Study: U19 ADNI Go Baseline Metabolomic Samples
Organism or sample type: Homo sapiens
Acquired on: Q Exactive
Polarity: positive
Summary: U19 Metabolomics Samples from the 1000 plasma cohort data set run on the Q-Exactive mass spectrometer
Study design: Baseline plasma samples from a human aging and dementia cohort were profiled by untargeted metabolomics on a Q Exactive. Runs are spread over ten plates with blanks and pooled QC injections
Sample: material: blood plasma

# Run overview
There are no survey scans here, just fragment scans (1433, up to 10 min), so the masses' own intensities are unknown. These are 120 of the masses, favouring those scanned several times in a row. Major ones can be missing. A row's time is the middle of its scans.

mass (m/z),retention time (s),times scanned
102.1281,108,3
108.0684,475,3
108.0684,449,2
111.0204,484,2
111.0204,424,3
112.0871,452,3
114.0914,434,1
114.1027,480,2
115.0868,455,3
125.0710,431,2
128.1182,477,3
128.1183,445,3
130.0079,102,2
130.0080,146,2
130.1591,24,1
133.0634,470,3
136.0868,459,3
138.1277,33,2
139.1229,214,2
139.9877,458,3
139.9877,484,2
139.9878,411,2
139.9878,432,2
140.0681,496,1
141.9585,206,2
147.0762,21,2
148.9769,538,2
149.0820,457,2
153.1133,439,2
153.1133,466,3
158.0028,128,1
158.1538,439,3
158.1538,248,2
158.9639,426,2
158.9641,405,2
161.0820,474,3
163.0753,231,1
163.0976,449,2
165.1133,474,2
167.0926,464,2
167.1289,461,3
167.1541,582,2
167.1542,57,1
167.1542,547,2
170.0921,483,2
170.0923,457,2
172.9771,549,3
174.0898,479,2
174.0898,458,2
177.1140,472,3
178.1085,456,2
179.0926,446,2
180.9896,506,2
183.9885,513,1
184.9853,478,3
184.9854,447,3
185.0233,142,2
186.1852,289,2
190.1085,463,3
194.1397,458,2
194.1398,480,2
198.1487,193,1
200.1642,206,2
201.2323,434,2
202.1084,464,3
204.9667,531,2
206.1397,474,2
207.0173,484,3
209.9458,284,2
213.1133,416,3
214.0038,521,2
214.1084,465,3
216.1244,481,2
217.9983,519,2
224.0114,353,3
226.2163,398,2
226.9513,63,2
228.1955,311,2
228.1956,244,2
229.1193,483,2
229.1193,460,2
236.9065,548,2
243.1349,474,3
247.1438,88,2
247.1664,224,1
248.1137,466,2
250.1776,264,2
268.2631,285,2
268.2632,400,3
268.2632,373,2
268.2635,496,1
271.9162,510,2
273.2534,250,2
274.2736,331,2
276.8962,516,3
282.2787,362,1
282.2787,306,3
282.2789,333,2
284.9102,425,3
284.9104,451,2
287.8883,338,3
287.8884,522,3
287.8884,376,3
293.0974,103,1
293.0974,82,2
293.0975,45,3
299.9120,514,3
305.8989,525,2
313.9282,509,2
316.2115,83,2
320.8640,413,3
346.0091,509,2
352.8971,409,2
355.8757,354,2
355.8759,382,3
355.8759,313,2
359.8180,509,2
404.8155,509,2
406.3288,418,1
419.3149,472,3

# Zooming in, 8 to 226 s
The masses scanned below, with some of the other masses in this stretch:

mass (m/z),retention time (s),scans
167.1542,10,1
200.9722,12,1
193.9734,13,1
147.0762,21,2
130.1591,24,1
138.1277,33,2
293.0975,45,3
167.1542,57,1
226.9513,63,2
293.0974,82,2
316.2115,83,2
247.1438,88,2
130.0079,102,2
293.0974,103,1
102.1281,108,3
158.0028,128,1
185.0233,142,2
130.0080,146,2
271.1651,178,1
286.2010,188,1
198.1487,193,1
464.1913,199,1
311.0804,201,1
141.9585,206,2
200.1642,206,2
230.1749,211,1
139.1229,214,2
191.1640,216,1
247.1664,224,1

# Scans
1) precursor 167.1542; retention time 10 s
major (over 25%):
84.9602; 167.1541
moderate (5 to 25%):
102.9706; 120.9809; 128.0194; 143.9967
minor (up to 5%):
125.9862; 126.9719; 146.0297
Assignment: Best ion formula, uncertain: C10H19N2+. The call may need more than this one scan. Much of the strong signal is not assigned to this ion.

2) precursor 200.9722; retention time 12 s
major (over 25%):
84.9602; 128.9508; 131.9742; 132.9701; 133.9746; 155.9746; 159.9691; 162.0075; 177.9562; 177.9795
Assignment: Reads as inorganic or metal-containing ion.

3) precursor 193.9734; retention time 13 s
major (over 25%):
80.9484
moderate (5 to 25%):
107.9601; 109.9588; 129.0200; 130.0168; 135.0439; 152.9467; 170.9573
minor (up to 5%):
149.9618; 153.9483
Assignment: Reads as inorganic or metal-containing ion.

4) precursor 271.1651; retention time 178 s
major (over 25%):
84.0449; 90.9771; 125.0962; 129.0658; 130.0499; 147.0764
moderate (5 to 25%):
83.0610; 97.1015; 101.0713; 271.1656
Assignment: C13H22N2O4, seen as [M+H]+: FA 8:1 amide of glutamine. The chain is known only by its carbons and double bonds.
Peaks:
- m/z 83.0610 C4H7N2+
- m/z 84.0449 C4H6NO+
- m/z 97.1015 C7H13+
- m/z 101.0713 C4H9N2O+
- m/z 125.0962 C8H13O+
- m/z 129.0658 C5H9N2O2+
- m/z 130.0499 C5H8NO3+
- m/z 147.0764 C5H11N2O3+
- m/z 271.1656 C13H23N2O4+ precursor

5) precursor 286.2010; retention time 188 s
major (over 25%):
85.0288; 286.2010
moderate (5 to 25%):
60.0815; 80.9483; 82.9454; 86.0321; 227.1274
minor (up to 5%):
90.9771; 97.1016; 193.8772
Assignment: [M+H]+ of CAR 8:1, C15H27NO4 (rule-based lipid annotation). The chain is known only by its carbons and double bonds.
Peaks:
- m/z 60.0815 C3H10N+
- m/z 85.0288 C4H5O2+
- m/z 97.1016 C7H13+
- m/z 227.1274 C12H19O4+
- m/z 286.2010 C15H28NO4+ precursor

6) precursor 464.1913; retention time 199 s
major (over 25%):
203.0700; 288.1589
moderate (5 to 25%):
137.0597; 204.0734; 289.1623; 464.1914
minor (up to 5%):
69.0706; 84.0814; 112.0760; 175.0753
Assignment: Likely formula C23H29NO9 ([M+H]+, ion C23H30NO9+). Likely class: Organooxygen compounds.
Ranked candidates for C23H29NO9 [M+H]+:
- COc1cc(C=CC=CC(=O)N2CCCCC2)ccc1OC1OC(C(=O)O)C(O)C(O)C1O (in silico) (21%)
- COc1ccc(C=CC=CC(=O)N2CCCCC2)cc1OC1OC(C(=O)O)C(O)C(O)C1O (in silico) (3%)
- not listed (76%)
Peaks:
- m/z 137.0597 C8H9O2+
- m/z 203.0700 C12H11O3+
- m/z 288.1589 C17H22NO3+
- m/z 464.1914 C23H30NO9+ precursor

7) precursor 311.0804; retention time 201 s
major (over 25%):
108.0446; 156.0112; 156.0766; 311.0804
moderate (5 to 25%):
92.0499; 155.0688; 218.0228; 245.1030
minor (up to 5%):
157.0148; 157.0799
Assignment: Sulfadimethoxine, C12H14N4O4S, [M+H]+, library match (level 2). SMILES COc1cc(NS(=O)(=O)c2ccc(N)cc2)nc(OC)n1 Could also be Sulfadoxine (COc1ncnc(NS(=O)(=O)c2ccc(N)cc2)c1OC). (Benzene and substituted derivatives).
Peaks:
- m/z 92.0499 C6H6N+
- m/z 108.0446 C6H6NO+
- m/z 156.0112 C6H6NO2S+
- m/z 156.0766 C6H10N3O2+
- m/z 218.0228 C6H8N3O4S+
- m/z 245.1030 C12H13N4O2+
- m/z 311.0804 C12H15N4O4S+ precursor

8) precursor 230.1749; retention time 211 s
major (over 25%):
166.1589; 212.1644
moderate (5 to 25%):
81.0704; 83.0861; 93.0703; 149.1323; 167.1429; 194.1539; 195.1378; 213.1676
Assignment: Likely formula C12H23NO3 ([M+H]+, ion C12H24NO3+). Likely class: Fatty Acyls.
Ranked candidates for C12H23NO3 [M+H]+:
- 12-amino-12-oxododecanoic acid, NC(=O)CCCCCCCCCCC(=O)O (in silico) (21%)
- not listed (79%)
Peaks:
- m/z 81.0704 C6H9+
- m/z 83.0861 C6H11+
- m/z 93.0703 C7H9+
- m/z 149.1323 C11H17+
- m/z 166.1589 C11H20N+
- m/z 167.1429 C11H19O+
- m/z 194.1539 C12H20NO+
- m/z 195.1378 C12H19O2+
- m/z 212.1644 C12H22NO2+

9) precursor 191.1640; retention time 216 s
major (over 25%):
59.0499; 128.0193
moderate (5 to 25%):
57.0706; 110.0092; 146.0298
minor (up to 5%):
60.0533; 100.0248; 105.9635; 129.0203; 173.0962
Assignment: Likely formula C10H22O3 ([M+H]+, ion C10H23O3+). Likely class: Organooxygen compounds.
Ranked candidates for C10H22O3 [M+H]+:
- 1-(1-butoxypropan-2-yloxy)propan-2-ol, CCCCOCC(C)OCC(C)O (27%)
- 2-(2-butoxypropoxy)propan-1-ol, CCCCOC(C)COC(C)CO (5%)
- 3-(3-butoxypropoxy)propan-1-ol, CCCCOCCCOCCCO (in silico) (3%)
- 1-(2-butoxypropoxy)propan-2-ol, CCCCOC(C)COCC(C)O (3%)
- not listed (62%)
Peaks:
- m/z 57.0706 C4H9+
- m/z 59.0499 C3H7O+

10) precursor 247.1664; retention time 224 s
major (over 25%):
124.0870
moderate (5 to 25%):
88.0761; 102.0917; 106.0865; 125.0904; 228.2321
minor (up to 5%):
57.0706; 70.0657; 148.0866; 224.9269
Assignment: Composition C12H19N6+; not identified further.
Peaks:
- m/z 57.0706 C4H9+
- m/z 70.0657 C4H8N+
- m/z 124.0870 C6H10N3+

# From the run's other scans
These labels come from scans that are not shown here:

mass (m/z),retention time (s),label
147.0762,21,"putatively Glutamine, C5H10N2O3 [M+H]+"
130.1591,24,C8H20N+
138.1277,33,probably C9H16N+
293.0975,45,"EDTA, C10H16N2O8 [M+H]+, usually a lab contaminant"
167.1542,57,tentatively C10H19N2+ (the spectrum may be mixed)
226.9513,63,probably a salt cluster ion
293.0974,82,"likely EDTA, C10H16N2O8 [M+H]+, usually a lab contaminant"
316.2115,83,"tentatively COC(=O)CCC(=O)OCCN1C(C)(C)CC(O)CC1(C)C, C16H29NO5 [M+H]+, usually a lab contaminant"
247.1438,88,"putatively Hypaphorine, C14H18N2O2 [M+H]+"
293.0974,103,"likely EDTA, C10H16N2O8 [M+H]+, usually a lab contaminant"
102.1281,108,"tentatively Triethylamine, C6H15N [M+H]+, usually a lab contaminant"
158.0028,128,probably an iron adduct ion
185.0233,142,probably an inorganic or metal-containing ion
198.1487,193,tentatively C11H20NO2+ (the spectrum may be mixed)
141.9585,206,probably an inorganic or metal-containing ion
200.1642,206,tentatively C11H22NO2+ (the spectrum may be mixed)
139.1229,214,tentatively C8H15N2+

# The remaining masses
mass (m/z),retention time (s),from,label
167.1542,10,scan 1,tentatively C10H19N2+ (the spectrum may be mixed)
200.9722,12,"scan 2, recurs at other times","probably an inorganic or metal-containing ion (perhaps background, or a peak's tail)"
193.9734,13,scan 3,probably an inorganic or metal-containing ion
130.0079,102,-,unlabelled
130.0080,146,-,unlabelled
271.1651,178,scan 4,"putatively FA 8:1 amide of glutamine, C13H22N2O4 [M+H]+"
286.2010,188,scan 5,"CAR 8:1, C15H27NO4 [M+H]+"
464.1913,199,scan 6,probably C23H29NO9 [M+H]+
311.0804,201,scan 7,"putatively Sulfadimethoxine or an isomer, C12H14N4O4S [M+H]+, often an added standard"
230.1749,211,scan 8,probably C12H23NO3 [M+H]+
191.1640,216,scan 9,probably C10H22O3 [M+H]+
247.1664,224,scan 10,C12H19N6+